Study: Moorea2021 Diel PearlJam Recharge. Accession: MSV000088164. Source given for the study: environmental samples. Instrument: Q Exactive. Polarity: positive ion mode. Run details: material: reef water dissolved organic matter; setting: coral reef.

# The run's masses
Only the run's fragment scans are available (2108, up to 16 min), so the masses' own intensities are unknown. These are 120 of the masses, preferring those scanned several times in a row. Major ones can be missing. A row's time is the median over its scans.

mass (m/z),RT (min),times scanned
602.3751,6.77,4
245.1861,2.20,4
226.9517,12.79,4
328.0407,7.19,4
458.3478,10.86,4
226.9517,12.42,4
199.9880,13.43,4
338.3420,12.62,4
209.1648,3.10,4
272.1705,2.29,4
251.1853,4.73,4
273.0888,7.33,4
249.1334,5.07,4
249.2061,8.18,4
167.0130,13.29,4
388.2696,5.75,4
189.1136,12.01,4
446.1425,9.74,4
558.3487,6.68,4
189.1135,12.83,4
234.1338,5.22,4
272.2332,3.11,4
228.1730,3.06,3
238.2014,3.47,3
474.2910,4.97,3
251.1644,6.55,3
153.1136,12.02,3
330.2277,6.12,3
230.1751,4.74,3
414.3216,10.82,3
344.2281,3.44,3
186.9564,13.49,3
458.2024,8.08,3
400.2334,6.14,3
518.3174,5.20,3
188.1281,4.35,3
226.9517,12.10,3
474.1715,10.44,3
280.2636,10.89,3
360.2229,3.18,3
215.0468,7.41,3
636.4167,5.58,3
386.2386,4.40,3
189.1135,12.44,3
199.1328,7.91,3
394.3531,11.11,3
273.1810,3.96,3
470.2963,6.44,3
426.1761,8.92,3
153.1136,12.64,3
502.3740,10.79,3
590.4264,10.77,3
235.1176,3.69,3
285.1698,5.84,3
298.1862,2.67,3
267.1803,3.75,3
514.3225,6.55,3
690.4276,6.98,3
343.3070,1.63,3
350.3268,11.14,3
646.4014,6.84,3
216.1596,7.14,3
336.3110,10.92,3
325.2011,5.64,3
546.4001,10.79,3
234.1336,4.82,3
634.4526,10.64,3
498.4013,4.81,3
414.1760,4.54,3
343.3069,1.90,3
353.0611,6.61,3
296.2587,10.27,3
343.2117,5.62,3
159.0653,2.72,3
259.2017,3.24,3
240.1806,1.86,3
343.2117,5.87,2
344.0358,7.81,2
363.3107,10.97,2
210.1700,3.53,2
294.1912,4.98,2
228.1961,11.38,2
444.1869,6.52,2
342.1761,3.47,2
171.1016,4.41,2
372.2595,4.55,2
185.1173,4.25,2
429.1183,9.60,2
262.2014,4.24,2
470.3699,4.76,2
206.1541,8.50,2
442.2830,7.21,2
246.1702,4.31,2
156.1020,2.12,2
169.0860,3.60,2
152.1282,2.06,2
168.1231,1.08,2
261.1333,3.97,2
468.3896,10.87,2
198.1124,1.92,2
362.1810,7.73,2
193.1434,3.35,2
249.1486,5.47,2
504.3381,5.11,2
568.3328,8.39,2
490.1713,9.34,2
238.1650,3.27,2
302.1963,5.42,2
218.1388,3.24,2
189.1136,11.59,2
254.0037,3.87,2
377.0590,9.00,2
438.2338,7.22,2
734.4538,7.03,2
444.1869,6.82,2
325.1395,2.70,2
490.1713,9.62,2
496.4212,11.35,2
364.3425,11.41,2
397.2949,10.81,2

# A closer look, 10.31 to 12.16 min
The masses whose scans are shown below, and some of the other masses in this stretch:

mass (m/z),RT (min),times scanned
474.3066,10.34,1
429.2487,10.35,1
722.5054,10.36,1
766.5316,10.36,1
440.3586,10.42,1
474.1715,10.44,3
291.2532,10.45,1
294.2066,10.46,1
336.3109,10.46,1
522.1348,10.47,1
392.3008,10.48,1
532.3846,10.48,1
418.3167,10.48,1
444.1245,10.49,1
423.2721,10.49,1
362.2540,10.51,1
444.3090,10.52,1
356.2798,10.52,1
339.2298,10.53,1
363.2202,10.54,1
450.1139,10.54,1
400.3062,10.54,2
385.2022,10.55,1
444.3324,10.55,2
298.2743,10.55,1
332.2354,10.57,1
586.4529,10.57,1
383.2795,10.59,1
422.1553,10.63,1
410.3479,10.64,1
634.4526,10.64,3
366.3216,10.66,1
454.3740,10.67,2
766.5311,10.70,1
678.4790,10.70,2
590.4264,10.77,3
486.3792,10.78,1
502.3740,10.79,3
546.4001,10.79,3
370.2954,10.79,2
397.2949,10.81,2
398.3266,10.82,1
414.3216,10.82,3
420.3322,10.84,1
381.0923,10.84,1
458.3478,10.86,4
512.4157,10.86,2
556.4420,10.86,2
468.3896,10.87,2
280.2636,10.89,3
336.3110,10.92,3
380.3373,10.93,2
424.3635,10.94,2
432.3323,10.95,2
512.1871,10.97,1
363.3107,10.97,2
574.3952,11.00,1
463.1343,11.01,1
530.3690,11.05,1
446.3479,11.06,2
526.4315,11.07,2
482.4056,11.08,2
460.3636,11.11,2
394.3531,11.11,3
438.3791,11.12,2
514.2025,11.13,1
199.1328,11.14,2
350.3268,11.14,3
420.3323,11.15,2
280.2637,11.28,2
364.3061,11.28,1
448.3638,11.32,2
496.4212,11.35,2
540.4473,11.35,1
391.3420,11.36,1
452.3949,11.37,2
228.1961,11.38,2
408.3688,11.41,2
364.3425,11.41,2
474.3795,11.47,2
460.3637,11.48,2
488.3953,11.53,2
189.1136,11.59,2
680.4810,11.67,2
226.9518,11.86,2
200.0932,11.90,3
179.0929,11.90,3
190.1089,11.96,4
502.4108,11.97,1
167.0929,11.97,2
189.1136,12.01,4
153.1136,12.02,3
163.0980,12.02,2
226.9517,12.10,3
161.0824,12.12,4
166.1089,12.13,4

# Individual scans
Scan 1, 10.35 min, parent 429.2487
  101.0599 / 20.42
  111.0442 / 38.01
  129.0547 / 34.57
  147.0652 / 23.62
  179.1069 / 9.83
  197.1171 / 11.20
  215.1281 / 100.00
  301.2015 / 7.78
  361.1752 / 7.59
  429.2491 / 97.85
Composition C22H37O8+; not identified further. (p = 0.99).
Fragment ions: 101.0599 = C5H9O2+; 111.0442 = C6H7O2+; 129.0547 = C6H9O3+; 147.0652 = C6H11O4+; 179.1069 = C11H15O2+; 197.1171 = C11H17O3+; 215.1281 = C11H19O4+; 301.2015 = C16H29O5+; 429.2491 = C22H37O8+ precursor

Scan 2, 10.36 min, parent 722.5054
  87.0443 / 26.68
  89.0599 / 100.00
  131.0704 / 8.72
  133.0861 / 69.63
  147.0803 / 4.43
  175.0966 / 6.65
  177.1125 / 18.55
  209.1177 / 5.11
Level 3: related to the [M+NH4]+ ion of Nonoxynol-9, CCCCCCCCCc1ccc(OCCOCCOCCOCCOCCOCCOCCOCCOCCO)cc1, with +C4H8O2 (+88.0524 Da). 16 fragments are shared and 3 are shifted. Likely C37H68O12, observed as [M+NH4]+. The formula is firmer than the structure.
Fragment ions: 87.0443 = C4H7O2+; 89.0599 = C4H9O2+; 131.0704 = C6H11O3+; 133.0861 = C6H13O3+; 147.0803 = C10H11O+; 175.0966 = C8H15O4+; 177.1125 = C8H17O4+; 209.1177 = C12H17O3+

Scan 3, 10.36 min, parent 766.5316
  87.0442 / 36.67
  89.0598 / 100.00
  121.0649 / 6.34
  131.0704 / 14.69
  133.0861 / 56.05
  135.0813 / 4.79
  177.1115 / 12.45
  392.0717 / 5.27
Tentatively CCCCCCCCCc1ccc(OCCOCCOCCOCCOCCOCCOCCOCCOCCOCCOCCOCCO)cc1 (C39H72O13, [M+NH4]+). (p = 0.53).
Candidates for C39H72O13 [M+NH4]+, with the chance of each: CCCCCCCCCc1ccc(OCCOCCOCCOCCOCCOCCOCCOCCOCCOCCOCCOCCO)cc1 0.53; something else 0.47
Fragment ions: 87.0442 = C4H7O2+; 89.0598 = C4H9O2+; 121.0649 = C8H9O+; 131.0704 = C6H11O3+; 133.0861 = C6H13O3+; 135.0813 = C9H11O+; 177.1115 = C8H17O4+

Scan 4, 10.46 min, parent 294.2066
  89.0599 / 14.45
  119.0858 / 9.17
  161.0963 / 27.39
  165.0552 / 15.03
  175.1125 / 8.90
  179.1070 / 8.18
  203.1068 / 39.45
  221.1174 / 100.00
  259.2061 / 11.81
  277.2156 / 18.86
Tentative composition C17H28NO3+. This ion alone may not settle the call. (p = 0.59).
Fragment ions: 119.0858 = C9H11+; 161.0963 = C11H13O+; 165.0552 = C9H9O3+; 175.1125 = C12H15O+; 179.1070 = C11H15O2+; 221.1174 = C13H17O3+

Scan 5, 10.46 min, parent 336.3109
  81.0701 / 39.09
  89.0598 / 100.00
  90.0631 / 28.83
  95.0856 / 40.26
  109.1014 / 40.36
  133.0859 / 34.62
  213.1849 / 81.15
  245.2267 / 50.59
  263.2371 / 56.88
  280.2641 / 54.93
C18H42NO4+; most likely C18H38O4 as [M+NH4]+. No structure assigned. (p = 0.76).
Fragment ions: 81.0701 = C6H9+; 95.0856 = C7H11+; 109.1014 = C8H13+

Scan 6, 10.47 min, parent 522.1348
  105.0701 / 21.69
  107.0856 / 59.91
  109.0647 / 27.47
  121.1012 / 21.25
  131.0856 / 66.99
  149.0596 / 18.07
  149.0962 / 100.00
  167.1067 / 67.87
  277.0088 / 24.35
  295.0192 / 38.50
By mass alone: 149.0962 C10H13O+, 131.0856 C10H11+, 121.1012 C9H13+, 109.0647 C7H9O+, 107.0856 C8H11+, 105.0701 C8H9+.

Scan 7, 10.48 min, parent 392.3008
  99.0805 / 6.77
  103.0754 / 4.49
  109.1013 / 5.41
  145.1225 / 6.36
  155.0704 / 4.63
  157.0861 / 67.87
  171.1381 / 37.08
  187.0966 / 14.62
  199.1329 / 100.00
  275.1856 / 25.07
C20H42NO6+; most likely C20H38O6 as [M+NH4]+. No structure assigned. (p = 0.87).
Fragment ions: 99.0805 = C6H11O+; 103.0754 = C5H11O2+; 109.1013 = C8H13+; 145.1225 = C8H17O2+; 155.0704 = C8H11O3+; 157.0861 = C8H13O3+; 171.1381 = C10H19O2+; 187.0966 = C9H15O4+; 199.1329 = C11H19O3+; 275.1856 = C14H27O5+

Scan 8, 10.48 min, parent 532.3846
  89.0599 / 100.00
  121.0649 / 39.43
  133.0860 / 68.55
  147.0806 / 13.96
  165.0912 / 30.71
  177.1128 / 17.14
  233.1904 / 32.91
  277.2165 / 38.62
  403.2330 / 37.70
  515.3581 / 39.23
Likely CC(C)(C)CC(C)(C)c1ccc(OCCOCCOCCOCCOCCOCCOCCO)cc1 (C28H50O8, [M+NH4]+). (p = 0.77). Likely class: Benzene and substituted derivatives.
Candidates for C28H50O8 [M+NH4]+, with the chance of each: CC(C)(C)CC(C)(C)c1ccc(OCCOCCOCCOCCOCCOCCOCCO)cc1 0.77; something else 0.23
Fragment ions: 121.0649 = C8H9O+; 147.0806 = C10H11O+; 165.0912 = C10H13O2+; 233.1904 = C16H25O+; 277.2165 = C18H29O2+; 403.2330 = C20H35O8+; 515.3581 = C28H51O8+

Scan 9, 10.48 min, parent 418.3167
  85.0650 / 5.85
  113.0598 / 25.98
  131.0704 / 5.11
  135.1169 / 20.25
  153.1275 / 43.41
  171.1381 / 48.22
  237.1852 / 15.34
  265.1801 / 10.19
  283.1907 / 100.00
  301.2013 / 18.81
Tentative composition C22H44NO6+. (p = 0.67).
Fragment ions: 85.0650 = C5H9O+; 113.0598 = C6H9O2+; 131.0704 = C6H11O3+; 135.1169 = C10H15+; 153.1275 = C10H17O+; 171.1381 = C10H19O2+; 301.2013 = C16H29O5+

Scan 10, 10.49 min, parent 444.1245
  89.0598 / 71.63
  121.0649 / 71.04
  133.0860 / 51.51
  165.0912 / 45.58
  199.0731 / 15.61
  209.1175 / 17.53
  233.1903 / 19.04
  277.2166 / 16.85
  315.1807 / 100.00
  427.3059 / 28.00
By mass alone: 133.0860 C6H13O3+, 121.0649 C8H9O+, 89.0598 C4H9O2+.

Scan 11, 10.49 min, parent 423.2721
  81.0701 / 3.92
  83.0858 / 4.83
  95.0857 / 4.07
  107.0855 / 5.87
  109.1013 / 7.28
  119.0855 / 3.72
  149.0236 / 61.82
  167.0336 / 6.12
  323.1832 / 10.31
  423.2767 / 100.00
By mass alone: 119.0855 C9H11+, 109.1013 C8H13+, 107.0855 C8H11+, 95.0857 C7H11+, 83.0858 C6H11+, 81.0701 C6H9+. Candidate ion formulas, none certain: C22H40NaO6+, score 0.11.

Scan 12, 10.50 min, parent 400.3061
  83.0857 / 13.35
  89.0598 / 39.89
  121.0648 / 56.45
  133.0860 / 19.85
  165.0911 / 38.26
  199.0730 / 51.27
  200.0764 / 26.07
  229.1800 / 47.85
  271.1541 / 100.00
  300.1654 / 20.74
[M+NH4]+ of C22H38O5; a weak lead is Triton X-45(n=4), CC(C)(C)CC(C)(C)c1ccc(OCCOCCOCCOCCO)cc1 or something close to it. (p = 0.51).
Candidates for C22H38O5 [M+NH4]+, with the chance of each: Triton X-45(n=4), CC(C)(C)CC(C)(C)c1ccc(OCCOCCOCCOCCO)cc1 0.35; something else 0.65
Fragment ions: 83.0857 = C6H11+; 121.0648 = C8H9O+; 165.0911 = C10H13O2+; 229.1800 = C13H25O3+; 271.1541 = C14H23O5+

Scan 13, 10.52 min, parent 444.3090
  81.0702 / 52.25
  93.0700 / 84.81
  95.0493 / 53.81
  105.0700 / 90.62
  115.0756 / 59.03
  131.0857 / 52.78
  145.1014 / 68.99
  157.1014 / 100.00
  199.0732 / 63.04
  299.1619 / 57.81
Tentative composition C20H47NO7P+. A better scan would help confirm this. (p = 0.83).
Fragment ions: 81.0702 = C6H9+; 93.0700 = C7H9+; 95.0493 = C6H7O+; 105.0700 = C8H9+; 115.0756 = C6H11O2+; 131.0857 = C10H11+; 145.1014 = C11H13+; 157.1014 = C12H13+; 199.0732 = C6H16O5P+; 299.1619 = C12H28O6P+

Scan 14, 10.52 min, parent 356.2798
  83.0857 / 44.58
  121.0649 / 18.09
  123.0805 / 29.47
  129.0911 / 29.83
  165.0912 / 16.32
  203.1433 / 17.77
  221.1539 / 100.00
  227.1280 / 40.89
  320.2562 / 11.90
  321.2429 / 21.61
Composition C20H38NO4+; not identified further. A better scan would help confirm this. (p = 0.95).
Fragment ions: 83.0857 = C6H11+; 121.0649 = C8H9O+; 123.0805 = C8H11O+; 129.0911 = C7H13O2+; 165.0912 = C10H13O2+; 227.1280 = C12H19O4+; 321.2429 = C20H33O3+

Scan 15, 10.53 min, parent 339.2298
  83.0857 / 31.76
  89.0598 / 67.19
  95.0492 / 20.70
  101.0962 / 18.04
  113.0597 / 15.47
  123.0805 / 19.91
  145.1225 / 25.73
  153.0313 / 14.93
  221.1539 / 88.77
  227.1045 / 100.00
Tentative composition C16H36O5P+. A better scan would help confirm this. (p = 0.86).
Fragment ions: 83.0857 = C6H11+; 89.0598 = C4H9O2+; 95.0492 = C6H7O+; 101.0962 = C6H13O+; 113.0597 = C6H9O2+; 123.0805 = C8H11O+; 145.1225 = C8H17O2+; 153.0313 = C4H10O4P+; 221.1539 = C14H21O2+; 227.1045 = C8H20O5P+

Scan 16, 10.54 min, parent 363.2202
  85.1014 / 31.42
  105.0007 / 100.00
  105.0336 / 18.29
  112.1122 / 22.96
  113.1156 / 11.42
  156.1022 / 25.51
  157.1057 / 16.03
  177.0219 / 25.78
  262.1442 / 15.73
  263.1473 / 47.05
C18H35O5S+; most likely C18H34O5S as [M+H]+. No structure assigned. (p = 0.91). Likely class: Carboxylic acids and derivatives. A better scan would help confirm this.
Candidates for C18H34O5S [M+H]+, with the chance of each: CCCCCCCCCCCCOC(=O)CCS(=O)CCC(=O)O (in silico) 0.11; something else 0.89
Fragment ions: 85.1014 = C6H13+; 105.0007 = C3H5O2S+; 105.0336 = C7H5O+; 177.0219 = C6H9O4S+; 263.1473 = C16H23OS+

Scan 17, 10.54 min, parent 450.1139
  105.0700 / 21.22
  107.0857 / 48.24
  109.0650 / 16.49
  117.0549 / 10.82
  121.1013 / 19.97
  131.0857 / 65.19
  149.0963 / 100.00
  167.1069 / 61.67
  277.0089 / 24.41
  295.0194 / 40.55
By mass alone: 149.0963 C10H13O+, 131.0857 C10H11+, 121.1013 C9H13+, 117.0549 C5H9O3+, 109.0650 C7H9O+, 107.0857 C8H11+, 105.0700 C8H9+. Candidate ion formulas, none certain: C19H20N3O10+, score 0.22; C15H26NNaO11P+, score 0.19.

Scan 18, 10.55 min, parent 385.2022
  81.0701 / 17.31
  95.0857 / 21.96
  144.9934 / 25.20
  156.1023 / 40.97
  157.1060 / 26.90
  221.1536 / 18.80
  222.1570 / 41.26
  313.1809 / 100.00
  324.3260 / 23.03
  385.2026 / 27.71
Appears at about the same time as scan 16, and together they fit one molecule, C18H34O5S, as [M+H]+ there and [M+Na]+ here. So this ion is probably C18H34NaO5S+.
Fragment ions: 81.0701 = C6H9+; 95.0857 = C7H11+; 144.9934 = C3H6NaO3S+; 313.1809 = C15H30NaO3S+; 385.2026 = C18H34NaO5S+ precursor

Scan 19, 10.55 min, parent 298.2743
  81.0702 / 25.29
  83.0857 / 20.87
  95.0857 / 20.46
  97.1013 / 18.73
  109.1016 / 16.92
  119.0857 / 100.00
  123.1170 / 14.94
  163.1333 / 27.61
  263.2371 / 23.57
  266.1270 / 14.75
Composition C18H36NO2+; not identified further. (p = 1.00).
Fragment ions: 81.0702 = C6H9+; 83.0857 = C6H11+; 95.0857 = C7H11+; 97.1013 = C7H13+; 109.1016 = C8H13+; 119.0857 = C9H11+; 123.1170 = C9H15+; 263.2371 = C18H31O+

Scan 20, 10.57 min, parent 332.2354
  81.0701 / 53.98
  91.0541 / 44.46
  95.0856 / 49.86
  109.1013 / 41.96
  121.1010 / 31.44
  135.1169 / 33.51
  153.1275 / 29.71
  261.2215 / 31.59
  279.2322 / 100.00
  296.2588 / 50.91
Neutral losses: HCl to 296.2588. By mass alone: 153.1275 C10H17O+, 135.1169 C10H15+, 121.1010 C9H13+, 109.1013 C8H13+, 95.0856 C7H11+, 91.0541 C7H7+, 81.0701 C6H9+.

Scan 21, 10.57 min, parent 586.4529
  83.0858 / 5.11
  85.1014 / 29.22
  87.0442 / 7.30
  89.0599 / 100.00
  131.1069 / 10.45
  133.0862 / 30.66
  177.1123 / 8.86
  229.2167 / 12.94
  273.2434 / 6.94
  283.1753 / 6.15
[M+NH4]+ of C29H60O10; a weak lead is CCCCCCCCCCCOCCOCCOCCOCCOCCOCCOCCOCCOCCO or something close to it. (p = 0.51). Likely class: Organooxygen compounds.
Fragment ions: 83.0858 = C6H11+; 85.1014 = C6H13+; 87.0442 = C4H7O2+; 89.0599 = C4H9O2+; 131.1069 = C7H15O2+; 133.0862 = C6H13O3+; 177.1123 = C8H17O4+; 229.2167 = C14H29O2+; 273.2434 = C16H33O3+; 283.1753 = C12H27O7+

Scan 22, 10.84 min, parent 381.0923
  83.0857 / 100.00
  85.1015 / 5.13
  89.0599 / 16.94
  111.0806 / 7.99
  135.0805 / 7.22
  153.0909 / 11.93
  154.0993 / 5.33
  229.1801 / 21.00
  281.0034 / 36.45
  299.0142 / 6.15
Candidate ion formulas, none certain: C18H22O5PS+, score 0.69; C16H17N2O9+, score 0.20. The first would be C18H21O5PS as [M+H]+. Under C18H22O5PS+: fragments: 299.0142 C12H12O5PS+, 281.0034 C12H10O4PS+, 153.0909 C9H13O2+, 135.0805 C9H11O+, 111.0806 C7H11O+, 85.1015 C6H13+, 83.0857 C6H11+.

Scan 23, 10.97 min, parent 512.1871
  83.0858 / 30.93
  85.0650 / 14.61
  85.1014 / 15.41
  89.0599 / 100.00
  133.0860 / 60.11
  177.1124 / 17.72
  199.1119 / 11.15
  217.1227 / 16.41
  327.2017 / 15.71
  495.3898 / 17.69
By mass alone: 133.0860 C6H13O3+, 89.0599 C4H9O2+, 85.1014 C6H13+, 85.0650 C5H9O+, 83.0858 C6H11+.

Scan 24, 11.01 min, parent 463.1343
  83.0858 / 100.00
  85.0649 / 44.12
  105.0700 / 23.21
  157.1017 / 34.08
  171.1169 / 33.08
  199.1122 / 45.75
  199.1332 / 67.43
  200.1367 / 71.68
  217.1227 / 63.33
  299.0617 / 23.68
By mass alone: 171.1169 C13H15+, 157.1017 C12H13+, 105.0700 C8H9+, 85.0649 C5H9O+, 83.0858 C6H11+.

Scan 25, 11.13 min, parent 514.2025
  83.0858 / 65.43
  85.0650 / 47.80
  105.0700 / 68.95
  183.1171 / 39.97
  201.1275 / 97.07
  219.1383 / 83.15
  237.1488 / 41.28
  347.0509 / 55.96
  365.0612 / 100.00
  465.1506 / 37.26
By mass alone: 105.0700 C8H9+, 85.0650 C5H9O+, 83.0858 C6H11+.

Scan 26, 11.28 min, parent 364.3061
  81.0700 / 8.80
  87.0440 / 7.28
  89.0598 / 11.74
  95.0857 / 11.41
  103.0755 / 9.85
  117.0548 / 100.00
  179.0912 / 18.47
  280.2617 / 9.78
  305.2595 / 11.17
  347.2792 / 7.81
[M+NH4]+ of C19H38O5; a weak lead is methyl 2-[2-(2-dodecoxyethoxy)ethoxy]acetate, CCCCCCCCCCCCOCCOCCOCC(=O)OC or something close to it. (p = 0.50).
Fragment ions: 81.0700 = C6H9+; 87.0440 = C4H7O2+; 95.0857 = C7H11+; 103.0755 = C5H11O2+; 117.0548 = C5H9O3+; 179.0912 = C7H15O5+; 347.2792 = C19H39O5+

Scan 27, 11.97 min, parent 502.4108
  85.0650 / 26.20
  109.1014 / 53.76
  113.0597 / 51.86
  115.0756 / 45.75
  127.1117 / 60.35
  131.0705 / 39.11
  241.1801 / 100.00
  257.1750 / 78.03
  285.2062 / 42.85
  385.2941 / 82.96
Composition C28H56NO6+; not identified further. (p = 0.94).
Fragment ions: 85.0650 = C5H9O+; 109.1014 = C8H13+; 113.0597 = C6H9O2+; 115.0756 = C6H11O2+; 127.1117 = C8H15O+; 131.0705 = C6H11O3+; 241.1801 = C14H25O3+; 257.1750 = C14H25O4+; 285.2062 = C16H29O4+; 385.2941 = C22H41O5+

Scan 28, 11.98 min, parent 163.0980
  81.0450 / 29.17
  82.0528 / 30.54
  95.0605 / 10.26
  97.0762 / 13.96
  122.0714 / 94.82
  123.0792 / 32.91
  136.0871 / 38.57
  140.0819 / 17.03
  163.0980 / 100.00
Composition C8H11N4+; not identified further. (p = 1.00).
Fragment ions: 81.0450 = C4H5N2+; 95.0605 = C5H7N2+; 97.0762 = C5H9N2+; 122.0714 = C6H8N3+; 123.0792 = C6H9N3+•; 136.0871 = C7H10N3+; 163.0980 = C8H11N4+ precursor

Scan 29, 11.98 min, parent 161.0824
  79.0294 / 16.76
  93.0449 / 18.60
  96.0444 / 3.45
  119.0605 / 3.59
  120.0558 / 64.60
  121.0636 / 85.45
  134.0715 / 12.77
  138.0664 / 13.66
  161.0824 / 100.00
Composition C8H9N4+; not identified further. (p = 1.00).
Fragment ions: 79.0294 = C4H3N2+; 93.0449 = C5H5N2+; 119.0605 = C7H7N2+; 120.0558 = C6H6N3+; 121.0636 = C6H7N3+•; 134.0715 = C7H8N3+; 161.0824 = C8H9N4+ precursor

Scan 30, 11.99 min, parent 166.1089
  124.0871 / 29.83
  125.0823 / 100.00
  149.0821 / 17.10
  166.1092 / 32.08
Composition C7H12N5+; not identified further. (p = 1.00).
Fragment ions: 124.0871 = C6H10N3+; 125.0823 = C5H9N4+; 149.0821 = C7H9N4+; 166.1092 = C7H12N5+ precursor

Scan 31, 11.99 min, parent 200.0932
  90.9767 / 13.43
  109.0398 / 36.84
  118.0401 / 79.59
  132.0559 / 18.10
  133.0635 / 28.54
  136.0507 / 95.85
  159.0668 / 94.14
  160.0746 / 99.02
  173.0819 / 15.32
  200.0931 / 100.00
Composition C10H10N5+; not identified further. (p = 0.93).
Fragment ions: 118.0401 = C6H4N3+; 132.0559 = C7H6N3+; 133.0635 = C7H7N3+•; 159.0668 = C8H7N4+; 160.0746 = C8H8N4+•; 173.0819 = C9H9N4+; 200.0931 = C10H10N5+ precursor

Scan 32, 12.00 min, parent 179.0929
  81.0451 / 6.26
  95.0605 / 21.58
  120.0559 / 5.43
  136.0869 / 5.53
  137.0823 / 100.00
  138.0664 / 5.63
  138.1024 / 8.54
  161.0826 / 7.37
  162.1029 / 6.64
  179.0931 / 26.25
Composition C8H11N4O+; not identified further. (p = 0.96).
Fragment ions: 81.0451 = C4H5N2+; 95.0605 = C5H7N2+; 120.0559 = C6H6N3+; 136.0869 = C7H10N3+; 137.0823 = C6H9N4+; 138.0664 = C6H8N3O+; 161.0826 = C8H9N4+; 179.0931 = C8H11N4O+ precursor

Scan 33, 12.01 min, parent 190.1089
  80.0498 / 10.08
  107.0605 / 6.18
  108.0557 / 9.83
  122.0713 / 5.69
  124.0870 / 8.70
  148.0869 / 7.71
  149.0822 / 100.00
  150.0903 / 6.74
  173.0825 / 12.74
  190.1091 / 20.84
Composition C9H12N5+; not identified further. (p = 0.99).
Fragment ions: 80.0498 = C5H6N+; 107.0605 = C6H7N2+; 108.0557 = C5H6N3+; 122.0713 = C6H8N3+; 124.0870 = C6H10N3+; 148.0869 = C8H10N3+; 149.0822 = C7H9N4+; 173.0825 = C9H9N4+; 190.1091 = C9H12N5+ precursor

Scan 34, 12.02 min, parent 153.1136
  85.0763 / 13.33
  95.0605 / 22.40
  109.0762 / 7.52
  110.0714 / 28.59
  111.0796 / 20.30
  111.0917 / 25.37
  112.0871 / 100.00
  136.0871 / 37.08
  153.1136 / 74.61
Composition C7H13N4+; not identified further. (p = 1.00).
Fragment ions: 85.0763 = C4H9N2+; 95.0605 = C5H7N2+; 109.0762 = C6H9N2+; 110.0714 = C5H8N3+; 111.0917 = C6H11N2+; 112.0871 = C5H10N3+; 136.0871 = C7H10N3+; 153.1136 = C7H13N4+ precursor

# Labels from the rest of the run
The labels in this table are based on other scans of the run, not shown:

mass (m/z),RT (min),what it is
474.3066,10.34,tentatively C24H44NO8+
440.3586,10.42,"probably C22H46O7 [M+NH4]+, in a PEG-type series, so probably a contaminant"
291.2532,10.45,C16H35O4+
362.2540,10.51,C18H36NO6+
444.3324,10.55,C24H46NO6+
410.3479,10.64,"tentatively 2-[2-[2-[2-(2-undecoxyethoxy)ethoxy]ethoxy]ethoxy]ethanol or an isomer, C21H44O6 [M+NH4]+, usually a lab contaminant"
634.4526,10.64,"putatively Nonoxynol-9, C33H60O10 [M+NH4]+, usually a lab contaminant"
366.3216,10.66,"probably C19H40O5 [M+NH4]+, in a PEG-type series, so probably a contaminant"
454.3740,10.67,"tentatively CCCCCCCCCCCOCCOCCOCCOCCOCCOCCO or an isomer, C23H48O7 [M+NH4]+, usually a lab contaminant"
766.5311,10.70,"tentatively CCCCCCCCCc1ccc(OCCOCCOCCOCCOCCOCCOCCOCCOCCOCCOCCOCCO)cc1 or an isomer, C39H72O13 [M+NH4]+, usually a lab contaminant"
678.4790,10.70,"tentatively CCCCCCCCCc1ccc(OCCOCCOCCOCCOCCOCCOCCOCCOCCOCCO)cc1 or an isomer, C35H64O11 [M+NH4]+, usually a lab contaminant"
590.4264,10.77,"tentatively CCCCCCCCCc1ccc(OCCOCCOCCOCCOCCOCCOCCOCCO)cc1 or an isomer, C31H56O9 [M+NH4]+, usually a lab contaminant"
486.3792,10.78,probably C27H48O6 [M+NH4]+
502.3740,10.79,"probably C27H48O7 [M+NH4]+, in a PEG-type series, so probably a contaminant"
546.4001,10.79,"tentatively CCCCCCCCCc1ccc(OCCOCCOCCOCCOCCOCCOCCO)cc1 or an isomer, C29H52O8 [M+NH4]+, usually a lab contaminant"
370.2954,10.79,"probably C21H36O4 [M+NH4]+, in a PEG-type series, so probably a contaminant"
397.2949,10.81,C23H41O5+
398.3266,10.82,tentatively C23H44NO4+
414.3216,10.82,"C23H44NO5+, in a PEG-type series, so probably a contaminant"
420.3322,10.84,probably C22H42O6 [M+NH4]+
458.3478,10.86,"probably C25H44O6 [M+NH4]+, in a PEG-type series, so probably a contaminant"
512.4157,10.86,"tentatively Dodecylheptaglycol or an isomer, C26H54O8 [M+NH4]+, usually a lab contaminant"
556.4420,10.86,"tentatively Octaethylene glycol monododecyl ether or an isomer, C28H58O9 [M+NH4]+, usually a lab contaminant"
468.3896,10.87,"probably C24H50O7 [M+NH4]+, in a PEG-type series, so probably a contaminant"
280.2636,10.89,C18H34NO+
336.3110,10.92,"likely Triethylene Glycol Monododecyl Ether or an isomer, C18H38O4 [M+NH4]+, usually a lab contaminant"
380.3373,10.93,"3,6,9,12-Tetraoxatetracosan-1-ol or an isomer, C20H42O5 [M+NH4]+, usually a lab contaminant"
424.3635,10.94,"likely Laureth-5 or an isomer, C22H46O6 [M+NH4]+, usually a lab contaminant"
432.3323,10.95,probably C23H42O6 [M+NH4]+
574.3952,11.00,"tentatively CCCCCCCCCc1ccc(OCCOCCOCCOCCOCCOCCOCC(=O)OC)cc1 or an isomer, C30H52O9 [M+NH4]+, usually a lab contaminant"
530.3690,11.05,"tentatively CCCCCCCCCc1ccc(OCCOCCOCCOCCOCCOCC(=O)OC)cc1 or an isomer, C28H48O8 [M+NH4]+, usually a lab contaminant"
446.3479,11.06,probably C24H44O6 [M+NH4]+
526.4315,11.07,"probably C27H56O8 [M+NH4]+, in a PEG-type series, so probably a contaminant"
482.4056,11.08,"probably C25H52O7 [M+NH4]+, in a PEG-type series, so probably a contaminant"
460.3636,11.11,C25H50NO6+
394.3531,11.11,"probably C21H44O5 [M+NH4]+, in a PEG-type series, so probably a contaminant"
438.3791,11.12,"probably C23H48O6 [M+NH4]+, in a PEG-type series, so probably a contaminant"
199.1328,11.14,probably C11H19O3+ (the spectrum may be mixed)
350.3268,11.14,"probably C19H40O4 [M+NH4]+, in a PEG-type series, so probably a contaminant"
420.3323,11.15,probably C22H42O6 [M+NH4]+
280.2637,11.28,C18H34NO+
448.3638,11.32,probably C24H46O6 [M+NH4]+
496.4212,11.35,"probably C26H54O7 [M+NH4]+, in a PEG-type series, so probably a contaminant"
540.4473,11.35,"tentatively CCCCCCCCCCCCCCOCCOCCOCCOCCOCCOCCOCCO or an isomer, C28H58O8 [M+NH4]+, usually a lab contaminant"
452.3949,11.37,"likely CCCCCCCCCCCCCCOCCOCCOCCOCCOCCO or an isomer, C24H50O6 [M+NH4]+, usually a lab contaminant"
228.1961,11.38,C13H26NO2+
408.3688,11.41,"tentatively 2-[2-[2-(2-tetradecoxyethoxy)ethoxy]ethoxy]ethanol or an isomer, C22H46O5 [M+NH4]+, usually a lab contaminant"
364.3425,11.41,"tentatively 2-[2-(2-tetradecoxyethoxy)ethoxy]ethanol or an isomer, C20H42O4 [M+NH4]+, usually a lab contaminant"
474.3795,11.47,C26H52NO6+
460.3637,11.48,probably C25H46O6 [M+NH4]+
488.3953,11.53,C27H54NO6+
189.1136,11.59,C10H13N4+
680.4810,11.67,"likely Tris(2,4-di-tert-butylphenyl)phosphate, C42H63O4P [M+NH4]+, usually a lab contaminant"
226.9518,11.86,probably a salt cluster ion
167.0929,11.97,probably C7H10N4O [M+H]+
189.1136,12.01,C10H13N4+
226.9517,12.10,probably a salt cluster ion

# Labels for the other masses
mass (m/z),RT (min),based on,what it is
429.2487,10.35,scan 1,C22H37O8+
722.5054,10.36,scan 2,"probably C37H68O12 [M+NH4]+, in a PEG-type series, so probably a contaminant"
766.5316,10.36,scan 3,"tentatively CCCCCCCCCc1ccc(OCCOCCOCCOCCOCCOCCOCCOCCOCCOCCOCCOCCO)cc1, C39H72O13 [M+NH4]+, usually a lab contaminant"
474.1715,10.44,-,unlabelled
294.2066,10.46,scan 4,tentatively C17H28NO3+
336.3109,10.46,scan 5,"probably C18H38O4 [M+NH4]+, in a PEG-type series, so probably a contaminant"
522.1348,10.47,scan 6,unlabelled
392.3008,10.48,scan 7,probably C20H38O6 [M+NH4]+
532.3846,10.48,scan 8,"likely CC(C)(C)CC(C)(C)c1ccc(OCCOCCOCCOCCOCCOCCOCCO)cc1, C28H50O8 [M+NH4]+, usually a lab contaminant"
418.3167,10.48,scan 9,tentatively C22H44NO6+
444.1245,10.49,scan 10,unlabelled
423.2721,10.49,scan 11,unlabelled
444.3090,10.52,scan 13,tentatively C20H47NO7P+
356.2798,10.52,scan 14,probably C20H38NO4+
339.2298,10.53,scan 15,tentatively C16H36O5P+
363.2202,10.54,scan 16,probably C18H34O5S [M+H]+
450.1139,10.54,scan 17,unlabelled
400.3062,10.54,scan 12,"tentatively Triton X-45(n=4) or an isomer, C22H38O5 [M+NH4]+, usually a lab contaminant"
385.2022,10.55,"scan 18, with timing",probably [M+Na]+ of the molecule that gives 363.2202 (C18H34O5S)
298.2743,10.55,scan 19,C18H36NO2+
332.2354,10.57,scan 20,unlabelled
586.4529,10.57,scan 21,"tentatively CCCCCCCCCCCOCCOCCOCCOCCOCCOCCOCCOCCOCCO or an isomer, C29H60O10 [M+NH4]+, usually a lab contaminant"
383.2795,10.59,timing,"probably [M+H]+ of the molecule that gives 400.3062 (tentatively Triton X-45(n=4) or an isomer), usually a lab contaminant"
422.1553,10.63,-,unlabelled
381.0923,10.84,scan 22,unlabelled
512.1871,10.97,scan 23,unlabelled
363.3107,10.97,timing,"probably [M+H]+ of the molecule that gives 380.3373 (3,6,9,12-Tetraoxatetracosan-1-ol or an isomer), usually a lab contaminant"
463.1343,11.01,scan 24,unlabelled
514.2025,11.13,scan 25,unlabelled
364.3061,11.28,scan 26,"tentatively methyl 2-[2-(2-dodecoxyethoxy)ethoxy]acetate or an isomer, C19H38O5 [M+NH4]+, usually a lab contaminant"
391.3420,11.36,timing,"probably [M+H]+ of the molecule that gives 408.3688 (C22H46O5), usually a lab contaminant"
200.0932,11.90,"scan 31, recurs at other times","C10H10N5+ (perhaps background, or a peak's tail)"
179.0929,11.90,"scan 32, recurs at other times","C8H11N4O+ (perhaps background, or a peak's tail)"
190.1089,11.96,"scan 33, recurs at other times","C9H12N5+ (perhaps background, or a peak's tail)"
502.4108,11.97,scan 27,C28H56NO6+
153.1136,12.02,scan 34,C7H13N4+
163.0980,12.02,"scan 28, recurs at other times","C8H11N4+ (perhaps background, or a peak's tail)"
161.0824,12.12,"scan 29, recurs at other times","C8H9N4+ (perhaps background, or a peak's tail)"
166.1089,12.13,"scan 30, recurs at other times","C7H12N5+ (perhaps background, or a peak's tail)"

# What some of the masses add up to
- At 10.54 min, 2 masses probably come from one molecule, C18H34O5S: 363.2202 [M+H]+ and 385.2022 [M+Na]+.
- At 10.54 min, 2 masses probably come from one molecule, tentatively Triton X-45(n=4) or an isomer (C22H38O5), usually a lab contaminant: 400.3062 [M+NH4]+ and 383.2795 [M+H]+.
- At 10.93 min, 2 masses probably come from one molecule, 3,6,9,12-Tetraoxatetracosan-1-ol or an isomer (C20H42O5), usually a lab contaminant: 380.3373 [M+NH4]+ and 363.3107 [M+H]+.
- At 11.41 min, 2 masses probably come from one molecule, tentatively 2-[2-[2-(2-tetradecoxyethoxy)ethoxy]ethoxy]ethanol or an isomer (C22H46O5), usually a lab contaminant: 408.3688 [M+NH4]+ and 391.3420 [M+H]+.